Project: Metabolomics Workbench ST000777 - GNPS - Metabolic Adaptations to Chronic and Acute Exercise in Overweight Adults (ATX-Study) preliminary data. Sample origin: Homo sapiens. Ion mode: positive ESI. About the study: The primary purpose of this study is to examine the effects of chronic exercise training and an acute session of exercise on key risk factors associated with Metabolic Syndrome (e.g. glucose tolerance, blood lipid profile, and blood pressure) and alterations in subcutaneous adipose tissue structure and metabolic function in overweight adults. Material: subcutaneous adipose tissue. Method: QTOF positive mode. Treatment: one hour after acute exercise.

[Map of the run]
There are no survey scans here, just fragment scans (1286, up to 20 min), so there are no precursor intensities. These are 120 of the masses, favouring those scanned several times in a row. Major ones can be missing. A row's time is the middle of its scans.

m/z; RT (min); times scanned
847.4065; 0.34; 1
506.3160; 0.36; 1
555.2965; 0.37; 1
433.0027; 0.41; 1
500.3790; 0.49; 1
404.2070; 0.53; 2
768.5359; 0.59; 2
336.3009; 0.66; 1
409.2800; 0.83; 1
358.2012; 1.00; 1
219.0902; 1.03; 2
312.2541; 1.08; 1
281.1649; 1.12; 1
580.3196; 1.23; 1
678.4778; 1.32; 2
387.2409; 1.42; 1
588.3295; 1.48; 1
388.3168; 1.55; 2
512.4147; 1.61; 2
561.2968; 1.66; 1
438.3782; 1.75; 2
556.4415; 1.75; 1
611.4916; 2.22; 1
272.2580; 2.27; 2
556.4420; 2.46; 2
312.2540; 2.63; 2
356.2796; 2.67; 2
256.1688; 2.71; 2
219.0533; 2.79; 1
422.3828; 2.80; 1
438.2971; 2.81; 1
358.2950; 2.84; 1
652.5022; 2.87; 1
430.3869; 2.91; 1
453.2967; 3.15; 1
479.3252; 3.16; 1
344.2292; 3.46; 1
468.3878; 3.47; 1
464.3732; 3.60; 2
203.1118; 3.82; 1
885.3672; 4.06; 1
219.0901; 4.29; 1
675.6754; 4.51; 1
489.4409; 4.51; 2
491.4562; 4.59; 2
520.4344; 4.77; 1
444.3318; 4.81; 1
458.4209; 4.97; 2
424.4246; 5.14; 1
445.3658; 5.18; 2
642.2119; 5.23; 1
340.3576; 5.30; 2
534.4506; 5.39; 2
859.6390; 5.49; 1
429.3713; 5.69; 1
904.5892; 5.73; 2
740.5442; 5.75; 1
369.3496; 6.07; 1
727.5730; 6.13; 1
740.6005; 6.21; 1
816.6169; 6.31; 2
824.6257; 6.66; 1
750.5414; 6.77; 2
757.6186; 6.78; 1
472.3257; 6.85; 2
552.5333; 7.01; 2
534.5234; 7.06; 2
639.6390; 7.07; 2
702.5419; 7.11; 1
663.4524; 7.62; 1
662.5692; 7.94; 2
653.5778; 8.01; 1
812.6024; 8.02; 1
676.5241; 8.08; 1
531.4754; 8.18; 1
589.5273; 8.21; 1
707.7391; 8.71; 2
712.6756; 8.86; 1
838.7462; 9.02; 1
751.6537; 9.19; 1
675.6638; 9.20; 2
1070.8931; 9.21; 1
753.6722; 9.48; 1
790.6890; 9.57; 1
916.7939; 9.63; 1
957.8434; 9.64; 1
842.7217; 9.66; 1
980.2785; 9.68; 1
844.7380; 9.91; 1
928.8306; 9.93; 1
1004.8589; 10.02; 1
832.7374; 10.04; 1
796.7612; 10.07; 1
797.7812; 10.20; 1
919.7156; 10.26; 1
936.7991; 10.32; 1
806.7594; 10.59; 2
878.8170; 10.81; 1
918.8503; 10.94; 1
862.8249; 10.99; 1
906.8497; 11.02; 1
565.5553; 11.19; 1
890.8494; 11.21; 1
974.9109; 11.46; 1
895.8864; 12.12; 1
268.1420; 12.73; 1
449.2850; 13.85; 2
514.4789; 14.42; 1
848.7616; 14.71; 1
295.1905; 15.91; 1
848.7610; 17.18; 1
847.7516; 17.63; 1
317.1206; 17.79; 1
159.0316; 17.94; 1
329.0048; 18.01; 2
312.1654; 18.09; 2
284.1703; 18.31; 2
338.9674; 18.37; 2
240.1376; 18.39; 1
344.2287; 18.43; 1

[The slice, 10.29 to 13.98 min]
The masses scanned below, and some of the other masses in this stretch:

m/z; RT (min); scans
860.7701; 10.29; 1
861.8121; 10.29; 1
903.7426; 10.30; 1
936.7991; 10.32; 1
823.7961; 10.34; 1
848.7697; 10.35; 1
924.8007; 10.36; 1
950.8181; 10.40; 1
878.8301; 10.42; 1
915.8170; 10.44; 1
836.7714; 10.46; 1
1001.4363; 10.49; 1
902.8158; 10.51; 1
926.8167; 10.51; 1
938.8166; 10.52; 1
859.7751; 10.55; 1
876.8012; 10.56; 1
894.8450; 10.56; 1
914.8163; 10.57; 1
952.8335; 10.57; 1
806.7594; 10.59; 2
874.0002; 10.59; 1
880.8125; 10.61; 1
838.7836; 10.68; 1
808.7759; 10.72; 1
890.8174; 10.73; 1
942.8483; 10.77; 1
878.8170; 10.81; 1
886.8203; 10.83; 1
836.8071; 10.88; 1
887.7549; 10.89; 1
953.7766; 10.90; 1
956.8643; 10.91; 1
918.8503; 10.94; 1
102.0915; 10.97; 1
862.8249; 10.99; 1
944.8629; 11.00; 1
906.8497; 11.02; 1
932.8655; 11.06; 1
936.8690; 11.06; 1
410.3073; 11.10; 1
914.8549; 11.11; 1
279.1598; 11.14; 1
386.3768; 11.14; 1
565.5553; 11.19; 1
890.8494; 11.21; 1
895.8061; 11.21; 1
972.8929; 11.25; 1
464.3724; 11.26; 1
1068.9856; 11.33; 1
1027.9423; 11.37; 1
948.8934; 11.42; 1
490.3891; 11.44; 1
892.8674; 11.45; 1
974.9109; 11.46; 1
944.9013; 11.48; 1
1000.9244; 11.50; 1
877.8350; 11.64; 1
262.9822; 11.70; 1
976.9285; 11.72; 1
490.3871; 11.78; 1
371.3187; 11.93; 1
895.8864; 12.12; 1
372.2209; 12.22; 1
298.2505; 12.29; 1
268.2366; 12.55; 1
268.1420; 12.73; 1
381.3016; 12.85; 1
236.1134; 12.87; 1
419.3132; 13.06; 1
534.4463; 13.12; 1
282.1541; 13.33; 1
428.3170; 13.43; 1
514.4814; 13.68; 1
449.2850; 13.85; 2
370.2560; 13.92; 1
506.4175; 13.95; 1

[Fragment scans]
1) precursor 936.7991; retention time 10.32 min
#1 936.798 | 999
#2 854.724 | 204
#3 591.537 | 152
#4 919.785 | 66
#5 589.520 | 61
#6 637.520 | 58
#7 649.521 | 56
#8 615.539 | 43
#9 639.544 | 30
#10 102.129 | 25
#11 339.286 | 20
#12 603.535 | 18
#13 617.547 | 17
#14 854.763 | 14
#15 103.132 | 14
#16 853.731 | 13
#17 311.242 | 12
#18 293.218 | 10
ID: Ion formula C60H106NO6+; adduct and structure open. (p = 0.99).
Fragment ions:
  936.798 = precursor
  854.763 = C55H100NO5+ (loss of C5H6O)
  854.724 = C54H96NO6+ (loss of C6H10)
  853.731 = C55H97O6+ (loss of C5H9N)
  649.521 = C43H69O4+
  637.520 = C42H69O4+
  617.547 = C40H73O4+
  603.535 = C39H71O4+
  591.537 = C38H71O4+
  589.520 = C38H69O4+

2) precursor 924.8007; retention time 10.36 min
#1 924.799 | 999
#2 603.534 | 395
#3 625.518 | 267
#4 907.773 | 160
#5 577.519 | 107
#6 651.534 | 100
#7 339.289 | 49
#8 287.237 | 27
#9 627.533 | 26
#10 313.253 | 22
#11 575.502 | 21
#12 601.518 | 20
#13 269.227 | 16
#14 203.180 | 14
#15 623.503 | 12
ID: [M+NH4]+ of TG 56:6, C59H102O6 (rule-based lipid annotation).
Fragment ions:
  924.799 = precursor
  907.773 = C59H103O6+ (loss of NH3)
  651.534 = C43H71O4+
  627.533 = C41H71O4+
  625.518 = C41H69O4+
  603.534 = C39H71O4+
  601.518 = C39H69O4+
  577.519 = C37H69O4+
  575.502 = C37H67O4+
  339.289 = C21H39O3+
  313.253 = C22H33O+
  287.237 = C20H31O+
  269.227 = C20H29+

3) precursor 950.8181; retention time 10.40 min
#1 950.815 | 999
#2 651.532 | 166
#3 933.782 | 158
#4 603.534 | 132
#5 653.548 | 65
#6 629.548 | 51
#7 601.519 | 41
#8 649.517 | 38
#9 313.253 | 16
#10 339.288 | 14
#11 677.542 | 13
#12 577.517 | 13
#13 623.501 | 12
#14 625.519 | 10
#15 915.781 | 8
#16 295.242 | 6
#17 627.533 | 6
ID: Ion formula C61H108NO6+; adduct and structure open. (p = 1.00). Class: Glycerolipids.
Fragment ions:
  950.815 = precursor
  915.781 = C61H103O5+ (loss of H2O + NH3)
  653.548 = C43H73O4+
  651.532 = C43H71O4+
  649.517 = C43H69O4+
  629.548 = C41H73O4+
  625.519 = C41H69O4+
  623.501 = C41H67O4+
  603.534 = C39H71O4+
  601.519 = C39H69O4+
  577.517 = C37H69O4+
  339.288 = C21H39O3+
  313.253 = C22H33O+

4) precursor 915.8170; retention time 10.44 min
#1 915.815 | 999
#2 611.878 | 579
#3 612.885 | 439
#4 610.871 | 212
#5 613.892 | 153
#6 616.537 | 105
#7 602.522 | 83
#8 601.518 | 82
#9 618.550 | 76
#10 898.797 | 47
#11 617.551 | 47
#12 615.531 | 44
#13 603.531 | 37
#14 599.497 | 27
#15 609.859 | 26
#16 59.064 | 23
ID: Ion formula probably C58H108NO6+. The selected precursor is its M+1 isotope peak.

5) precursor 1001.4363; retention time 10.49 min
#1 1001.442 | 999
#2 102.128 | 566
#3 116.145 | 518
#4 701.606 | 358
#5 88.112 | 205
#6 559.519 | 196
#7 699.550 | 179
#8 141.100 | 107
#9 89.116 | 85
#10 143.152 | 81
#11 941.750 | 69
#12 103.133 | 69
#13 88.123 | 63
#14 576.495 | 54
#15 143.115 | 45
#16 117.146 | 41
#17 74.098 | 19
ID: Fragments with one fitting formula: 102.128 C6H16N+, 88.112 C5H14N+. Formula: undetermined. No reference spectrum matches.

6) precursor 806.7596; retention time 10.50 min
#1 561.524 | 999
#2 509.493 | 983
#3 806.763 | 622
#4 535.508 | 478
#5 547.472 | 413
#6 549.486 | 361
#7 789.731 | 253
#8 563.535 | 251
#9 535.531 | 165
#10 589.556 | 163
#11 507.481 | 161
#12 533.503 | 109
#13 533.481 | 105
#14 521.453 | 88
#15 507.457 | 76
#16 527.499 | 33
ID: C51H100NO5+; most likely C51H96O5 as [M+NH4]+. No structure assigned. (p = 0.95).
Fragment ions:
  806.763 = precursor
  789.731 = C51H97O5+ (loss of NH3)
  589.556 = C39H73O3+
  561.524 = C37H69O3+
  549.486 = C35H65O4+
  535.508 = C35H67O3+
  533.481 = C34H63NO3+•
  509.493 = C33H65O3+
  507.481 = C33H63O3+

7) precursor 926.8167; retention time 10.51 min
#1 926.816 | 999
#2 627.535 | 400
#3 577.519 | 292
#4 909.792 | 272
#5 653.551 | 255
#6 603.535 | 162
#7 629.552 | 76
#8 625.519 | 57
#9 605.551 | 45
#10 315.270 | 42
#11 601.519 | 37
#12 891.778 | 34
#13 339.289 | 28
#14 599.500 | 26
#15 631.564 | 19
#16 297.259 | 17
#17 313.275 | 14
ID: triacylglycerol; TG 56:5; C59H104O6; [M+NH4]+. Sum composition; the individual chains are not resolved.
Fragment ions:
  926.816 = precursor
  909.792 = C59H105O6+ (loss of NH3)
  891.778 = C59H103O5+ (loss of H2O + NH3)
  653.551 = C43H73O4+
  631.564 = C41H75O4+
  629.552 = C41H73O4+
  627.535 = C41H71O4+
  625.519 = C41H69O4+
  605.551 = C39H73O4+
  603.535 = C39H71O4+
  601.519 = C39H69O4+
  599.500 = C39H67O4+
  577.519 = C37H69O4+
  339.289 = C21H39O3+
  315.270 = C22H35O+
  297.259 = C22H33+

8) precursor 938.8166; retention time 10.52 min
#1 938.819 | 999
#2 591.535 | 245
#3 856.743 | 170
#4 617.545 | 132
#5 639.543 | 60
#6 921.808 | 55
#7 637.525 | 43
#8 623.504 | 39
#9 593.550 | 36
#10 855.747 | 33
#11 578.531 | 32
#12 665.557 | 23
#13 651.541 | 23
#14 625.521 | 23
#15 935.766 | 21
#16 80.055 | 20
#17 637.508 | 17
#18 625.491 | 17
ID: Ion formula C60H108NO6+; adduct and structure open. (p = 0.99). Class: Glycerolipids.
Fragment ions:
  938.819 = precursor
  856.743 = C54H98NO6+ (loss of C6H10)
  855.747 = C55H99O6+ (loss of C5H9N)
  637.525 = C38H71NO6+•
  625.521 = C41H69O4+
  623.504 = C41H67O4+
  593.550 = C38H73O4+
  591.535 = C38H71O4+
  578.531 = C40H68NO+

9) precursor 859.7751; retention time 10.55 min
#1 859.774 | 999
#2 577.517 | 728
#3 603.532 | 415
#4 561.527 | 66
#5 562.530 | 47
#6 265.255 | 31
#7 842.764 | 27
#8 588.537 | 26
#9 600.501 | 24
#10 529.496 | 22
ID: C55H103O6+; most likely C55H102O6 as [M+H]+. No structure assigned. (p = 0.97). Class: Glycerolipids.
Fragment ions:
  859.774 = precursor
  603.532 = C39H71O4+
  577.517 = C37H69O4+
  561.527 = C37H69O3+
  265.255 = C18H33O+

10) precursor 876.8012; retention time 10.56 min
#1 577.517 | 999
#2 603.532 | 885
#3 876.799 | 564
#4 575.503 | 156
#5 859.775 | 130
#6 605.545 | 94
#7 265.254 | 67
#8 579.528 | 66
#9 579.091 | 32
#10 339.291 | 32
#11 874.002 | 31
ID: Comes out with scan 9, and together they fit one molecule, C55H102O6, as [M+H]+ there and [M+NH4]+ here. [M+NH4]+ of TG 52:2, C55H102O6 (rule-based lipid annotation).
Fragment ions:
  876.799 = precursor
  859.775 = C55H103O6+ (loss of NH3)
  603.532 = C39H71O4+
  577.517 = C37H69O4+
  575.503 = C37H67O4+
  265.254 = C18H33O+

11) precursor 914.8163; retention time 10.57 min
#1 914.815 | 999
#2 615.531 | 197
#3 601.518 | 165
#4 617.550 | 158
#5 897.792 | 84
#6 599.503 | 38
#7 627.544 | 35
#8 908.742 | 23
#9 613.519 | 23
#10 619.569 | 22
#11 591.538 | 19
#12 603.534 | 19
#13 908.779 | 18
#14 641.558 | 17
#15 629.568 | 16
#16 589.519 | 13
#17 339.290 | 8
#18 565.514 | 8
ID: Lipid: TG 55:4 (C58H104O6, [M+NH4]+).
Fragment ions:
  914.815 = precursor
  897.792 = C58H105O6+ (loss of NH3)
  619.569 = C40H75O4+
  617.550 = C40H73O4+
  615.531 = C40H71O4+
  613.519 = C40H69O4+
  603.534 = C39H71O4+
  601.518 = C39H69O4+
  599.503 = C39H67O4+
  591.538 = C38H71O4+
  589.519 = C38H69O4+

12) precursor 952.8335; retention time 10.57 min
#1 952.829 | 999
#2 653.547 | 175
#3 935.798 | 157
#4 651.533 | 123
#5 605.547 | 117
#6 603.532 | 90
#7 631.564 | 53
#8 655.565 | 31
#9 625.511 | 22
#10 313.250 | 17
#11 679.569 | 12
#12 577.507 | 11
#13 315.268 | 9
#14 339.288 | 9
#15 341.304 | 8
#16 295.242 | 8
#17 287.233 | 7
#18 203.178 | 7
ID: Ion formula C61H110NO6+; adduct and structure open. (p = 1.00).
Fragment ions:
  952.829 = precursor
  679.569 = C45H75O4+
  655.565 = C43H75O4+
  653.547 = C43H73O4+
  651.533 = C43H71O4+
  631.564 = C41H75O4+
  625.511 = C40H67NO4+•
  605.547 = C39H73O4+
  603.532 = C39H71O4+
  341.304 = C21H41O3+
  339.288 = C21H39O3+
  315.268 = C22H35O+
  295.242 = C22H31+

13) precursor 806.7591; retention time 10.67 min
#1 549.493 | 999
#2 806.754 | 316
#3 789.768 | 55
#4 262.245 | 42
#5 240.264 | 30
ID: Ion formula C51H100NO5+; adduct and structure open. A better scan would help confirm this.

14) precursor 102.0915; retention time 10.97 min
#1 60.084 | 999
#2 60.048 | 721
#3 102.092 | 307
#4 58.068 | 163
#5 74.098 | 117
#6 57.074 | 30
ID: Ion formula probably C5H12NO+.

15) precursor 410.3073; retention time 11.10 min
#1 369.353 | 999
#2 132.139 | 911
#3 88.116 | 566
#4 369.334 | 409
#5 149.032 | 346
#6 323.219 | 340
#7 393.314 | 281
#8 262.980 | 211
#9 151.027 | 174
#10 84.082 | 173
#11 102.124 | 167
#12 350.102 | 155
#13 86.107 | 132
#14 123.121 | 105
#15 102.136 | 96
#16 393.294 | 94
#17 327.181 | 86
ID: Fragments with one fitting formula: 132.139 C7H18NO+, 84.082 C5H10N+. Commonly read as 84.082 (lysine or pipecolate immonium), though other structures fit. Formula: undetermined. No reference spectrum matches.

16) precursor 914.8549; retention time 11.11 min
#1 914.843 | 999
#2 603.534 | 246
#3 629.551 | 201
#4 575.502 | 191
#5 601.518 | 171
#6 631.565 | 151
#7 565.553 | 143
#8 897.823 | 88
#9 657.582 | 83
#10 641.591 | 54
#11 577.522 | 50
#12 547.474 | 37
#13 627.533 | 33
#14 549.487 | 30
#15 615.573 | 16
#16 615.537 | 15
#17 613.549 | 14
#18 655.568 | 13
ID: Ion formula probably C59H112NO5+.
Fragment ions:
  897.823 = C59H109O5+ (loss of NH3)
  657.582 = C43H77O4+
  641.591 = C43H77O3+
  631.565 = C41H75O4+
  629.551 = C41H73O4+
  615.573 = C41H75O3+
  615.537 = C40H71O4+
  603.534 = C39H71O4+
  601.518 = C39H69O4+
  577.522 = C37H69O4+
  575.502 = C37H67O4+
  565.553 = C37H73O3+
  549.487 = C35H65O4+
  547.474 = C35H63O4+

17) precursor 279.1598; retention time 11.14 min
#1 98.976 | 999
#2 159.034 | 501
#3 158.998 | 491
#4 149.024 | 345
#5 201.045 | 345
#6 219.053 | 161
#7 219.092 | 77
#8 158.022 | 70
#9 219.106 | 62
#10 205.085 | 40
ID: Reads as calcium adduct ion (CaC10H27N2O4+). (p = 0.73)

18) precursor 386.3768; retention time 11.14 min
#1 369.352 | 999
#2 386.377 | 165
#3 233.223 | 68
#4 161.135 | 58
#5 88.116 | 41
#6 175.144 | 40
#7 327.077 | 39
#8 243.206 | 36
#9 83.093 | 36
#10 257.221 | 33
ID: Mass differences fit NH3 to 369.352. Formula candidates: C27H48N+ 0.36. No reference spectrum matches.

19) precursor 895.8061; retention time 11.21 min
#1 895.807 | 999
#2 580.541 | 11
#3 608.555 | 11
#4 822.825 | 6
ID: Ion formula probably C57H108NaO5+.
Fragment ions:
  895.807 = precursor
  608.555 = C40H73NaO2+•

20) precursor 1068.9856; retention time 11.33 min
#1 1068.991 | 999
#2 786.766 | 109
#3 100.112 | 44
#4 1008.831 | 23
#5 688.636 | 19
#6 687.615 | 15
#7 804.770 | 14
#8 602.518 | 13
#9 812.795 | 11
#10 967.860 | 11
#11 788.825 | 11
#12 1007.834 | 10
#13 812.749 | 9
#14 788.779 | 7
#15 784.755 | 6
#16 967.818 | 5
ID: Ion formula probably C69H130NO6+. (p = 0.56).
Fragment ions:
  1068.991 = precursor
  812.795 = C55H104O3+•
  812.749 = C53H98NO4+
  804.770 = C56H100O2+•
  788.825 = C53H106NO2+
  786.766 = C52H100NO3+
  784.755 = C52H98NO3+
  688.636 = C45H84O4+•
  687.615 = C44H81NO4+•
  602.518 = C38H68NO4+

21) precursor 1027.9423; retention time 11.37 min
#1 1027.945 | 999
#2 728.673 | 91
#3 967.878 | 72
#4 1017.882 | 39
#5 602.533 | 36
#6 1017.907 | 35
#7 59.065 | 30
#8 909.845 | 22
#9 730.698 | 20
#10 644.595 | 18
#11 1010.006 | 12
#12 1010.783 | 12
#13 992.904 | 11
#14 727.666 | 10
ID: Ion formula probably C65H123N2O6+. Another ion of the same compound would help confirm this. (p = 0.78).
Fragment ions:
  1027.945 = precursor
  992.904 = C65H118NO5+ (loss of H2O + NH3)
  967.878 = C62H115N2O5+ (loss of C3H8O)
  730.698 = C44H92NO6+
  728.673 = C44H90NO6+
  727.666 = C48H87O4+
  602.533 = C35H72NO6+

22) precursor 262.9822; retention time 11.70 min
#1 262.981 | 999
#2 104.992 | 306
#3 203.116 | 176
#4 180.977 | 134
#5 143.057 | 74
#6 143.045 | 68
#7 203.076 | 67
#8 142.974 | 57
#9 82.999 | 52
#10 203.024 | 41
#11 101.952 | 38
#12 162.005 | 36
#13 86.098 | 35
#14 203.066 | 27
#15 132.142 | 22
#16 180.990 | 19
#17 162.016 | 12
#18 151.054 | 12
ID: Formula: undetermined. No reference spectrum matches.

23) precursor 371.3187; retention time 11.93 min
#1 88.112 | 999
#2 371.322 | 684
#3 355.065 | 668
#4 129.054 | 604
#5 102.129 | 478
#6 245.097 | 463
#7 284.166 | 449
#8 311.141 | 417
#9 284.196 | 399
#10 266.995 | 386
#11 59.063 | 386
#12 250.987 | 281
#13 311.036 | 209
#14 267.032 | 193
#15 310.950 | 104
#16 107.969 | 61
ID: Fragments with one fitting formula: 102.129 C6H16N+, 88.112 C5H14N+. Formula: undetermined. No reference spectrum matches.

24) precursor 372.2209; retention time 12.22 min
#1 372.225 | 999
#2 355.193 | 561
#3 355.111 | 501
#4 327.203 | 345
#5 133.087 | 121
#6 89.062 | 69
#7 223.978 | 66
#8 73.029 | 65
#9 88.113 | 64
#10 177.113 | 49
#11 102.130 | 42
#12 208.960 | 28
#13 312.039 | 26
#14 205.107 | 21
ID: Ion formula probably C15H34NO9+. A better scan would help confirm this.

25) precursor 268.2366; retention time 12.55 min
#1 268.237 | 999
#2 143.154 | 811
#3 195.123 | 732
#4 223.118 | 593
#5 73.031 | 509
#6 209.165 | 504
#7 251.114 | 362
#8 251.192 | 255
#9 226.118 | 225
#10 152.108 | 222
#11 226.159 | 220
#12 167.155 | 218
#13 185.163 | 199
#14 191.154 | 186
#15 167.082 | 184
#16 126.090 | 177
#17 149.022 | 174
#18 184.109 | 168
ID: Fragments with one fitting formula: 143.154 C8H19N2+. Formula: undetermined. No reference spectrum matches.

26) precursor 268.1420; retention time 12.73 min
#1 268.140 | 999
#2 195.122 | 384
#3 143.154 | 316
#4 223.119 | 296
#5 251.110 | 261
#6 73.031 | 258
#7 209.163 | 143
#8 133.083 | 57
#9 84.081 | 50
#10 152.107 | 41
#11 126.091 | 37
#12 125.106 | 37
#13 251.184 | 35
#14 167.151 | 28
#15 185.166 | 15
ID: Fragments with one fitting formula: 143.154 C8H19N2+, 84.081 C5H10N+. Formula: undetermined. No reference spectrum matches.

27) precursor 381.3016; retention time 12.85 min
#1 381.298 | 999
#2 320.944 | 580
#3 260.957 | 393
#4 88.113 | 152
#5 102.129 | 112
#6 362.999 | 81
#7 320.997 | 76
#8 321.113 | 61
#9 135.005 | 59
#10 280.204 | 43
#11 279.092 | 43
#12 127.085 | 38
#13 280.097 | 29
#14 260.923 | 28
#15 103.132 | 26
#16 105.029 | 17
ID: Fragments with one fitting formula: 102.129 C6H16N+, 88.113 C5H14N+. Formula: undetermined. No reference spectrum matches.

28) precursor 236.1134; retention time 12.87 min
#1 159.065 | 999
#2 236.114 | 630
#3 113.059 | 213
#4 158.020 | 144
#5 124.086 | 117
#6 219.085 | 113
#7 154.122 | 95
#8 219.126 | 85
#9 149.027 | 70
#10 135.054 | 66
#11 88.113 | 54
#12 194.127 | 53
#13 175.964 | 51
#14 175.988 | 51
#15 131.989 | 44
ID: Likely triacetin, CC(=O)OCC(COC(C)=O)OC(C)=O or a close isomer (C9H14O6, [M+NH4]+). (p = 0.73).
Structure candidates for C9H14O6 [M+NH4]+, most likely first:
  triacetin, CC(=O)OCC(COC(C)=O)OC(C)=O: 37%
  something else: 63%
Fragment ions:
  236.114 = precursor
  219.085 = C9H15O6+ (loss of NH3)
  159.065 = C7H11O4+ (loss of C2H7NO2)
  113.059 = C6H9O2+

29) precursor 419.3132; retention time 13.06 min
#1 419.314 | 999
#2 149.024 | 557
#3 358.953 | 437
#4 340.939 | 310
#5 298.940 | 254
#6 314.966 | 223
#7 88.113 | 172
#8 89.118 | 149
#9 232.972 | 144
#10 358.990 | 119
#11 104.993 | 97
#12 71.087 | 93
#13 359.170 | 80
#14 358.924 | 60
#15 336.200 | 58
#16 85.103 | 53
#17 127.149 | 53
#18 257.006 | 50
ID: Fragments with one fitting formula: 127.149 C9H19+, 88.113 C5H14N+. Formula: undetermined. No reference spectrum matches.

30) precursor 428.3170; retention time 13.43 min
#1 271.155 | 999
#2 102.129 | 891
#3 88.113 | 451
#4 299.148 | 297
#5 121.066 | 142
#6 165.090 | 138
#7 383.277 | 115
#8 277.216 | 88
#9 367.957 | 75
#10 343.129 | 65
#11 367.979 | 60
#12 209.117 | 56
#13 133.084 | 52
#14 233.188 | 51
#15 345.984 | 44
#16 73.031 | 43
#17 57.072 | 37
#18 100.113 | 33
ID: Formula candidates: C27H42NO3+ 0.51. Top candidate: [M+H]+ of C27H41NO3. Under C27H42NO3+: assigned ions: 277.216 C18H29O2+, 209.117 C12H17O3+, 165.090 C10H13O2+, 121.066 C8H9O+, 102.129 C6H16N+, 88.113 C5H14N+. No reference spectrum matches.

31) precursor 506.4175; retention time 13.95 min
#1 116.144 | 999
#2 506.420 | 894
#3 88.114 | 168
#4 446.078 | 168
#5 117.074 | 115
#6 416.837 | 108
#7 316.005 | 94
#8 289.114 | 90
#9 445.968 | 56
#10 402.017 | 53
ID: Fragments with one fitting formula: 116.144 C7H18N+. Formula candidates: C31H56NO4+ 0.10. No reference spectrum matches.

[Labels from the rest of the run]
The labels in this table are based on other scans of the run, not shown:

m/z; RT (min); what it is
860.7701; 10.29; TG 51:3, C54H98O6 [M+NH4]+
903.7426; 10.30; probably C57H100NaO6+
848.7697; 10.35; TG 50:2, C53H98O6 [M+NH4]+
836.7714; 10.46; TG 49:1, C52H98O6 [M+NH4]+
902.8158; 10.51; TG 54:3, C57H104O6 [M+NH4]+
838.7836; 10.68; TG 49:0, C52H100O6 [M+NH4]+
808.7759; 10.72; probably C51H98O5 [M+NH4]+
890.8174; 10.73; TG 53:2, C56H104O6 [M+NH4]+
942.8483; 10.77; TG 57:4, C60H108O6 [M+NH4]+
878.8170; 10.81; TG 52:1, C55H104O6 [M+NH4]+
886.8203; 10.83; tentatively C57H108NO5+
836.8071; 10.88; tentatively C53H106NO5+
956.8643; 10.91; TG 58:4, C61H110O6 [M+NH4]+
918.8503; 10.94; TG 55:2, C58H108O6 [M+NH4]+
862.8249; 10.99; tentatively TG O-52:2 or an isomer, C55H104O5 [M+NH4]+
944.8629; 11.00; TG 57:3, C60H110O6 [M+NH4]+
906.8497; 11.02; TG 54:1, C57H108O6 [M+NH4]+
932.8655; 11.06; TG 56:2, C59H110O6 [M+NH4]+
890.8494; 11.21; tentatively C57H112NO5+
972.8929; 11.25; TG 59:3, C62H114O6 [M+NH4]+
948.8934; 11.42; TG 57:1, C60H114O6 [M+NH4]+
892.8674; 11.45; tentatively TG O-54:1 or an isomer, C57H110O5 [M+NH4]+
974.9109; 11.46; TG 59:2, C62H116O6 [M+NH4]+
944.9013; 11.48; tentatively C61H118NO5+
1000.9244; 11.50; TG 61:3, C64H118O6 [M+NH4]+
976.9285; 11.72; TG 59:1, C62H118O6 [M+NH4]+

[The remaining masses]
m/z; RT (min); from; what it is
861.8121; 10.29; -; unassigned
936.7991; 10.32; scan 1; C60H106NO6+
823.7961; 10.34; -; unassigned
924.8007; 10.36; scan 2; TG 56:6, C59H102O6 [M+NH4]+
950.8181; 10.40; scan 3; C61H108NO6+
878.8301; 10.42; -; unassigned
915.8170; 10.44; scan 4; perhaps an isotope peak of C58H108NO6+
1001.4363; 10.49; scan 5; unassigned
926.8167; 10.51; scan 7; TG 56:5, C59H104O6 [M+NH4]+
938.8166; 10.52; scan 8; C60H108NO6+
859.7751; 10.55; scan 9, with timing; probably [M+H]+ of the molecule that gives 876.8012 (TG 52:2)
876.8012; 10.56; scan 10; TG 52:2, C55H102O6 [M+NH4]+
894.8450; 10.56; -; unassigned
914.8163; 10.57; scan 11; TG 55:4, C58H104O6 [M+NH4]+
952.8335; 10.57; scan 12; C61H110NO6+
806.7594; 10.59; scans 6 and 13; probably C51H96O5 [M+NH4]+
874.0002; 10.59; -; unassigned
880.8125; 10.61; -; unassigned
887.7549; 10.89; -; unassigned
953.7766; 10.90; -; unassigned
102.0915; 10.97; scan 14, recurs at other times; tentatively C5H12NO+ (perhaps background, or a peak's tail)
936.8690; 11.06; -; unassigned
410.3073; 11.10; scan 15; unassigned
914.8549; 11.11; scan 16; tentatively C59H112NO5+
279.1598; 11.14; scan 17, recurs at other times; probably a calcium adduct ion (perhaps background, or a peak's tail)
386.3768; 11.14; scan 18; unassigned
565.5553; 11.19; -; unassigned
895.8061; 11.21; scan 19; tentatively C57H108NaO5+
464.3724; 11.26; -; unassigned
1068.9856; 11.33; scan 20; tentatively C69H130NO6+
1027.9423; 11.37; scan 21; tentatively C65H123N2O6+
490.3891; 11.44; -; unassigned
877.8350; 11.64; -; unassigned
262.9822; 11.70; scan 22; unassigned
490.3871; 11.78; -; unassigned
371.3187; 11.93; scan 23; unassigned
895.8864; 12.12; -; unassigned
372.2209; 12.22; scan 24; tentatively C15H34NO9+
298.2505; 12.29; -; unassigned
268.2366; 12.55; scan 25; unassigned
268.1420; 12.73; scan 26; unassigned
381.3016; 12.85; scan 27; unassigned
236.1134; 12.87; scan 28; likely triacetin or an isomer, C9H14O6 [M+NH4]+
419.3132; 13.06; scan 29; unassigned
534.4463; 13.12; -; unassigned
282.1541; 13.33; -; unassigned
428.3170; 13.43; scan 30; unassigned
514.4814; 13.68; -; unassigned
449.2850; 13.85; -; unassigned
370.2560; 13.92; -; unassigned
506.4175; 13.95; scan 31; unassigned

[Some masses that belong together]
- At 10.56 min, 2 masses probably come from one molecule, TG 52:2 (C55H102O6): 876.8012 [M+NH4]+ and 859.7751 [M+H]+.